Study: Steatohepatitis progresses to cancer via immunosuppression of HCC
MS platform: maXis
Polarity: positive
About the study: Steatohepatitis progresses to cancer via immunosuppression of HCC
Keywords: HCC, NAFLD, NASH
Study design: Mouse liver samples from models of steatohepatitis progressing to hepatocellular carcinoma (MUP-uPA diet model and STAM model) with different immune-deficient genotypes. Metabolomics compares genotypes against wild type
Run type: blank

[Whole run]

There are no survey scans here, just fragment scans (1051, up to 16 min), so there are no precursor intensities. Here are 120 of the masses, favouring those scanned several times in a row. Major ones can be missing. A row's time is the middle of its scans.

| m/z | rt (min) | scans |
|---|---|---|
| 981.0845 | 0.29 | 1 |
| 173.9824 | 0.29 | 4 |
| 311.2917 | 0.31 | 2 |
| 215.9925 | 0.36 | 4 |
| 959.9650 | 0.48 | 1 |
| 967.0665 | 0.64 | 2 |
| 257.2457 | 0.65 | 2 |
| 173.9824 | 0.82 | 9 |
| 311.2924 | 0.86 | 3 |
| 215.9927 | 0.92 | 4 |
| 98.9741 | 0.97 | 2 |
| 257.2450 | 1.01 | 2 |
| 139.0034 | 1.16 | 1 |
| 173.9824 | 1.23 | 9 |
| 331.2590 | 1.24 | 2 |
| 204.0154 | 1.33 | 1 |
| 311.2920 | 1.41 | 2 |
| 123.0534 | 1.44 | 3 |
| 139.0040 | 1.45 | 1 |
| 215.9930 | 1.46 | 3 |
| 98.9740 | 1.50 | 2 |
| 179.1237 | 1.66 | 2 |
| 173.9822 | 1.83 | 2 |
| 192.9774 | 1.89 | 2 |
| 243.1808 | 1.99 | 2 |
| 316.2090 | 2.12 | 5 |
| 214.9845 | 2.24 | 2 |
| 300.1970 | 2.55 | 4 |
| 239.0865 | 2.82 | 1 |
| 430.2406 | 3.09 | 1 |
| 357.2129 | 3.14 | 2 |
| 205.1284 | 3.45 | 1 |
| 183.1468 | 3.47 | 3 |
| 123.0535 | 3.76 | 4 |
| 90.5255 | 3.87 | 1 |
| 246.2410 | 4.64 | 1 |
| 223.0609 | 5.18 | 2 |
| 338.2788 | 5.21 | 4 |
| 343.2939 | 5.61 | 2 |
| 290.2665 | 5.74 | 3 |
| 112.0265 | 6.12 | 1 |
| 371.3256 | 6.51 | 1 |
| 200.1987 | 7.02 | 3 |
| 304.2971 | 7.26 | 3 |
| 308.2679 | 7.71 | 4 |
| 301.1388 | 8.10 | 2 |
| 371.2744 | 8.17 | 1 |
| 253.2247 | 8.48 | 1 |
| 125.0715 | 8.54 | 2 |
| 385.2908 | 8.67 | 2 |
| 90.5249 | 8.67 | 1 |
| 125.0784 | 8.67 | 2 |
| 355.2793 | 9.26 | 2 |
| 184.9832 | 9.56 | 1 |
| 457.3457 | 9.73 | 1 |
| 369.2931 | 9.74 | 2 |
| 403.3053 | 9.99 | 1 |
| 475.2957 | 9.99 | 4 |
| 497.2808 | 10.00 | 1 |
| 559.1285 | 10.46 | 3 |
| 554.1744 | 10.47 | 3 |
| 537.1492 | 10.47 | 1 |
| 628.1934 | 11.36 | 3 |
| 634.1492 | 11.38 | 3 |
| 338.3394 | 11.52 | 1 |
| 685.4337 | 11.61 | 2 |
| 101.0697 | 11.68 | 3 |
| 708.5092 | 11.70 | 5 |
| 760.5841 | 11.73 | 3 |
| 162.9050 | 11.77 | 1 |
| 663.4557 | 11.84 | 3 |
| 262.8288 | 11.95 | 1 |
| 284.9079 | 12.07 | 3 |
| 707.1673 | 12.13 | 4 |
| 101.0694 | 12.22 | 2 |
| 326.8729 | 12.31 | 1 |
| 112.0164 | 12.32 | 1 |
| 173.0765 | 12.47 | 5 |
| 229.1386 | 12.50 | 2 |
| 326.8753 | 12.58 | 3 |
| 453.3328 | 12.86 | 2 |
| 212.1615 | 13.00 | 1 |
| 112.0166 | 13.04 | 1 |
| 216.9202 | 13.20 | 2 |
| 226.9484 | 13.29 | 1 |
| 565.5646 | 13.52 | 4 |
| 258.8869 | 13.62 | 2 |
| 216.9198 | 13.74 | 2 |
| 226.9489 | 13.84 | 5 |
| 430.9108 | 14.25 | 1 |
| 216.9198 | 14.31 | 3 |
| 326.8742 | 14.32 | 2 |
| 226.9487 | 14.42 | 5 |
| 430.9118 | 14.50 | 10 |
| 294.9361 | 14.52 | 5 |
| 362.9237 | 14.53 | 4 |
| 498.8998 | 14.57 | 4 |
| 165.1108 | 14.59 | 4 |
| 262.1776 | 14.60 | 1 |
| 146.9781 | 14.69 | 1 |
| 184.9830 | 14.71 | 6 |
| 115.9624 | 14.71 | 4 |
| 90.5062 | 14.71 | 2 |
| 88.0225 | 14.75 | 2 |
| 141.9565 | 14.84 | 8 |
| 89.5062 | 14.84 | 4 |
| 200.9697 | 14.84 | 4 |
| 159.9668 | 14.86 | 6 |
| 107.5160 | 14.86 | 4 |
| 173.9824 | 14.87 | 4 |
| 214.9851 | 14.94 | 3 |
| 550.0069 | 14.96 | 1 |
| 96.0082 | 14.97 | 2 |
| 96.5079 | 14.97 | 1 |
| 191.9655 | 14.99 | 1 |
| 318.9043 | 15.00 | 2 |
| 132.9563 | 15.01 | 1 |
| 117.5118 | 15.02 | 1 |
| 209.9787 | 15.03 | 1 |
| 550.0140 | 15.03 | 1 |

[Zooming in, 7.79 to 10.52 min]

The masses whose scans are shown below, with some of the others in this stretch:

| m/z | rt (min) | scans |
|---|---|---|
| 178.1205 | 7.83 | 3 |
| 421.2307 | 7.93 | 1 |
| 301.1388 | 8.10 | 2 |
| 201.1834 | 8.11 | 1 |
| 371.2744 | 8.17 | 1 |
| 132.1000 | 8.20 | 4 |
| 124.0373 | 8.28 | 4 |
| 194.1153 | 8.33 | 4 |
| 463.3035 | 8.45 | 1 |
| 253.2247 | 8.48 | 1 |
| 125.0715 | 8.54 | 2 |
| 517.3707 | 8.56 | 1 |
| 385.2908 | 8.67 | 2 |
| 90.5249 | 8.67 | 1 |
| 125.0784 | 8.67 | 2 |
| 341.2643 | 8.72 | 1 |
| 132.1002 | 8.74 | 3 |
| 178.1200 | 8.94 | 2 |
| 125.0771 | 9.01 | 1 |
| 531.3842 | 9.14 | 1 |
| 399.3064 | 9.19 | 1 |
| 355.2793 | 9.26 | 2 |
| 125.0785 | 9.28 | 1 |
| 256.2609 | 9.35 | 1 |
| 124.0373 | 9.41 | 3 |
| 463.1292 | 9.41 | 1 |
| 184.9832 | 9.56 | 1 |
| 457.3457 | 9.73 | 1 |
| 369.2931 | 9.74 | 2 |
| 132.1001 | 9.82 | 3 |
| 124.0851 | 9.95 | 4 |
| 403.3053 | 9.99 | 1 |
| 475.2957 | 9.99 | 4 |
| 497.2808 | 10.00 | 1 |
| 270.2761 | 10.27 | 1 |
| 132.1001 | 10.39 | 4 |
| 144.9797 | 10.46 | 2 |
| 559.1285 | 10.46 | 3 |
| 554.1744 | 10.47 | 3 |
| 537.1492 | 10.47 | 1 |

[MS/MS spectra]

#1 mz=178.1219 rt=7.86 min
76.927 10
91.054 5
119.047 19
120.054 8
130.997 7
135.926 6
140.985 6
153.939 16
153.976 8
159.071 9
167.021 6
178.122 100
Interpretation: The ion is C11H16NO+. A better scan would help confirm this.

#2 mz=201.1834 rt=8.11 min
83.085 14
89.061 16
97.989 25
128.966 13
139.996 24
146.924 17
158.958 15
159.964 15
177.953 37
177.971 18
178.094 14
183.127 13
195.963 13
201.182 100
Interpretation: Unassigned.

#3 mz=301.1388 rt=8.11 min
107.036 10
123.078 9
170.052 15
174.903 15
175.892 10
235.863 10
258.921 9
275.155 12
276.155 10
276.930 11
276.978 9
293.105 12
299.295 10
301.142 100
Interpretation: Best ion formula, uncertain: C16H22NaO4+. A better scan would help confirm this.

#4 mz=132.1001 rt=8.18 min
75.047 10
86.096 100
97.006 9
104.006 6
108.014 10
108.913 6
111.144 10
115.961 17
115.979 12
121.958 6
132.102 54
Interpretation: Mass differences fit CH2O2 to 86.096.

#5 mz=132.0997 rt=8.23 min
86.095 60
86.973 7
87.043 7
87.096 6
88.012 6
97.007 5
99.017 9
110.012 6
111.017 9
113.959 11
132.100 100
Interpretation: Mass differences fit CH2O2 to 86.095.

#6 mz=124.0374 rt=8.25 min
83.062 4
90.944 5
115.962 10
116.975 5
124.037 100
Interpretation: Best ion formula, uncertain: C4H7NNaO2+. A better scan would help confirm this.

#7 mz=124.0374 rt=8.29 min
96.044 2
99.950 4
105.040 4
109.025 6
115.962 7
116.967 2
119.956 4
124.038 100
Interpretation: Best ion formula, uncertain: C4H7NNaO2+. A better scan would help confirm this.

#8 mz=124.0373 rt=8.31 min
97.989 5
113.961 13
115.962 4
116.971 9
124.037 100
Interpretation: Best ion formula, uncertain: C4H7NNaO2+. A better scan would help confirm this.

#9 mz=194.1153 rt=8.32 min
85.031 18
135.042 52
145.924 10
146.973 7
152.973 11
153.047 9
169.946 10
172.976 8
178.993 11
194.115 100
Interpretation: The ion is C11H16NO2+. A better scan would help confirm this. Some main peaks are unassigned, so the spectrum may be mixed.

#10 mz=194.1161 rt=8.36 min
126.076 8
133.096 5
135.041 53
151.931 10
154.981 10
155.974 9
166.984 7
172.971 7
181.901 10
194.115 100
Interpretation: The ion is C11H16NO2+. A better scan would help confirm this.

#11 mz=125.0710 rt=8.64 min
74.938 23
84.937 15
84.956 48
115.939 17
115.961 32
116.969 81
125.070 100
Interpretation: Best ion formula, uncertain: C6H9N2O+.

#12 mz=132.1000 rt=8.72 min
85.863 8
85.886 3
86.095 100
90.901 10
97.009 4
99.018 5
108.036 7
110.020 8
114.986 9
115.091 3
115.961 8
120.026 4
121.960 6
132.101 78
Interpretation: Mass differences fit CH2O2 to 86.095.

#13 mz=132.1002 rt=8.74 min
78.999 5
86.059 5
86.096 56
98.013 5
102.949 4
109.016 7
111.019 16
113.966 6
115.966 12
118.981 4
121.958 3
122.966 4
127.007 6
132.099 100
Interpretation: Unknown.

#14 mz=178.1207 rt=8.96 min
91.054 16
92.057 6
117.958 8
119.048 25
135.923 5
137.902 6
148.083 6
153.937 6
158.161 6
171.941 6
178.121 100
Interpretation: The ion is C11H16NO+. A better scan would help confirm this.

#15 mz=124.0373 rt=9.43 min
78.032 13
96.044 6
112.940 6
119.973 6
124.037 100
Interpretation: Best ion formula, uncertain: C4H7NNaO2+.

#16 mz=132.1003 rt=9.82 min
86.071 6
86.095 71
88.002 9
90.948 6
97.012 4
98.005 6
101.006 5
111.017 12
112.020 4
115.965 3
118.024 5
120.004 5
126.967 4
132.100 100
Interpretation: Mass differences fit CH2O2 to 86.095.

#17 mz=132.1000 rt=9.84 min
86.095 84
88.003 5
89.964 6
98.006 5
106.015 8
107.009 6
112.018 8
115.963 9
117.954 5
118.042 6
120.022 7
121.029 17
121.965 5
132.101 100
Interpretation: Mass differences fit CH2O2 to 86.095.

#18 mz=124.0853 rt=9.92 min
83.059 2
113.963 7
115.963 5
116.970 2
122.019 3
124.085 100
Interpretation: Reads as inorganic or metal-containing ion. A better scan would help confirm this. Estimated probability 0.78.

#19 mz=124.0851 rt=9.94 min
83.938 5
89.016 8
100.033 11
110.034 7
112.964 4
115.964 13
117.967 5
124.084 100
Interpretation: Reads as inorganic or metal-containing ion. A better scan would help confirm this. Estimated probability 0.68.

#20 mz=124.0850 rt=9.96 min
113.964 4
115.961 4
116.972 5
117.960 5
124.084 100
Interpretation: Reads as inorganic or metal-containing ion. A better scan would help confirm this. Estimated probability 0.76.

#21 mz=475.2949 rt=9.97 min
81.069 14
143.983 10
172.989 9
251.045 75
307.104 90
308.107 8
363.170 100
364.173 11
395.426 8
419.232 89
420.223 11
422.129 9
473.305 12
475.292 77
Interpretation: Best ion formula, uncertain: C28H44O4P+. A better scan would help confirm this. Estimated probability 0.80.
Possible structures for C28H43O4P [M+H]+ (probability): 14% CC(C)(C)CC(C)(C)c1ccc(OP(=O)(O)Oc2ccc(C(C)(C)CC(C)(C)C)cc2)cc1; 3% bis(2,4-ditert-butylphenyl) hydrogen phosphate, CC(C)(C)c1ccc(OP(=O)(O)Oc2ccc(C(C)(C)C)cc2C(C)(C)C)c(C(C)(C)C)c1; 3% bis(4-octylphenyl) hydrogen phosphate, CCCCCCCCc1ccc(OP(=O)(O)Oc2ccc(CCCCCCCC)cc2)cc1; 80% other
Peak formulas, by exact mass: m/z 81.069 C6H9+; m/z 251.045 C12H12O4P+; m/z 363.170 C20H28O4P+; m/z 419.232 C24H36O4P+ (C4H8 lost); m/z 475.292 C28H44O4P+ precursor

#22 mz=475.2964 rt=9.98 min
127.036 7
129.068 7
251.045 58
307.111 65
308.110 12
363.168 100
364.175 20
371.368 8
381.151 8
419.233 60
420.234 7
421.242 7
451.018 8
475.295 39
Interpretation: C28H44O4P+; most likely C28H43O4P as [M+H]+. No structure assigned. Estimated probability 0.85. Class: Organic phosphoric acids and derivatives.
Peak formulas, by exact mass: m/z 251.045 C12H12O4P+; m/z 307.111 C16H20O4P+; m/z 363.168 C20H28O4P+; m/z 419.233 C24H36O4P+ (C4H8 lost); m/z 475.295 C28H44O4P+ precursor

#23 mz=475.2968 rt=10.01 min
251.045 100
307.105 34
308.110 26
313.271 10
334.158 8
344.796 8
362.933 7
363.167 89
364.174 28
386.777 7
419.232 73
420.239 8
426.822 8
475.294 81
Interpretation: Best ion formula, uncertain: C28H44O4P+. A better scan would help confirm this.

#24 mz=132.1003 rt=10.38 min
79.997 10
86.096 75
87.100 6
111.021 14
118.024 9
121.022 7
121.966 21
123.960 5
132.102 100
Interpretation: Mass differences fit CH2O2 to 86.096.

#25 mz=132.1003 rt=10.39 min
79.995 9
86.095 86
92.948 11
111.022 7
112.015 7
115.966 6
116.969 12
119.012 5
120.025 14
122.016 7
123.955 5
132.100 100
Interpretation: Mass differences fit CH2O2 to 86.095.

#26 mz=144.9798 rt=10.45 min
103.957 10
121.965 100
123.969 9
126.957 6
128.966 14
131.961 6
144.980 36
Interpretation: Reads as inorganic or metal-containing ion. Estimated probability 0.80.

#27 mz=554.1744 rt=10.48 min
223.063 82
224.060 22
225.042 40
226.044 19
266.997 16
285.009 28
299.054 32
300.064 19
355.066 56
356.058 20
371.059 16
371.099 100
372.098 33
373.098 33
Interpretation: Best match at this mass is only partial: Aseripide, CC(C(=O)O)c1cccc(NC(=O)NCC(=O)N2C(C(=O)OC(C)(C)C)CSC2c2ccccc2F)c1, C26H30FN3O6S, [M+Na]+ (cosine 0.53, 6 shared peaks).

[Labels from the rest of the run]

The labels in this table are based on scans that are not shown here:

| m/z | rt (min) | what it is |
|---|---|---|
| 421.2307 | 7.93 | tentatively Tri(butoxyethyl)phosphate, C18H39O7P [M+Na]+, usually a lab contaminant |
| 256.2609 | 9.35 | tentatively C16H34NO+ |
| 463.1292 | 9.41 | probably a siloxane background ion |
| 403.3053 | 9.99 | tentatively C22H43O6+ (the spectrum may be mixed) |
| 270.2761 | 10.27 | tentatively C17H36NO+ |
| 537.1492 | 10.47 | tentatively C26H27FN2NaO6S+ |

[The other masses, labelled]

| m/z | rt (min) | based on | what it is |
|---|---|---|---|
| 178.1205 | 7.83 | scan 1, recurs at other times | probably C11H16NO+ (perhaps background, or a peak's tail) |
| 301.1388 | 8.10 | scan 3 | tentatively C16H22NaO4+ |
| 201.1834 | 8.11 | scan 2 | not assigned |
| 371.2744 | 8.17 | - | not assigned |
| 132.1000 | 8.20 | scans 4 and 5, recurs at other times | not assigned (perhaps background, or a peak's tail) |
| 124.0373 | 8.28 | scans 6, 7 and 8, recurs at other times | tentatively C4H7NNaO2+ (perhaps background, or a peak's tail) |
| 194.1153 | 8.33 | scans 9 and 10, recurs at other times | probably C11H16NO2+ (the spectrum may be mixed) (perhaps background, or a peak's tail) |
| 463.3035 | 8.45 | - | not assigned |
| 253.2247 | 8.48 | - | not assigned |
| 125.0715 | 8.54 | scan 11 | tentatively C6H9N2O+ |
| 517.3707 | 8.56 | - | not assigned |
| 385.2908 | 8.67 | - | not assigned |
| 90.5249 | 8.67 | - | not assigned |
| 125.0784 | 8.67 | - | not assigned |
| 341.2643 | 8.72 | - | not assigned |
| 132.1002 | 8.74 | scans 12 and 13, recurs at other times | not assigned (perhaps background, or a peak's tail) |
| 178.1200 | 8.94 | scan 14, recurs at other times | probably C11H16NO+ (perhaps background, or a peak's tail) |
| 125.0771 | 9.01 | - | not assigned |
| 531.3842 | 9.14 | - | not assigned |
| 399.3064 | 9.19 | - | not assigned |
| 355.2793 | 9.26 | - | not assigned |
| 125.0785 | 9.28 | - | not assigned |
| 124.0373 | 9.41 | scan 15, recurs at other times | tentatively C4H7NNaO2+ (perhaps background, or a peak's tail) |
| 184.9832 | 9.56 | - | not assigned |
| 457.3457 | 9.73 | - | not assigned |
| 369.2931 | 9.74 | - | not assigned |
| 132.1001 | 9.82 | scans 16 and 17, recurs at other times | not assigned (perhaps background, or a peak's tail) |
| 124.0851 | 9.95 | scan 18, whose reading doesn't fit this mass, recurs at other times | not assigned (perhaps background, or a peak's tail) |
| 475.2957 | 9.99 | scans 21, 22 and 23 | probably C28H43O4P [M+H]+ |
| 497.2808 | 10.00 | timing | probably [M+Na]+ of the molecule that gives 475.2957 (C28H43O4P) |
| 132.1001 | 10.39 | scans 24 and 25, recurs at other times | not assigned (perhaps background, or a peak's tail) |
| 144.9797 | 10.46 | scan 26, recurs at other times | probably an inorganic or metal-containing ion (perhaps background, or a peak's tail) |
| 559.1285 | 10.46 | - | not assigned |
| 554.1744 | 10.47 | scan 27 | not assigned |

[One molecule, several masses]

- At 9.99 min, 2 masses probably come from one molecule, C28H43O4P: 475.2957 [M+H]+ and 497.2808 [M+Na]+.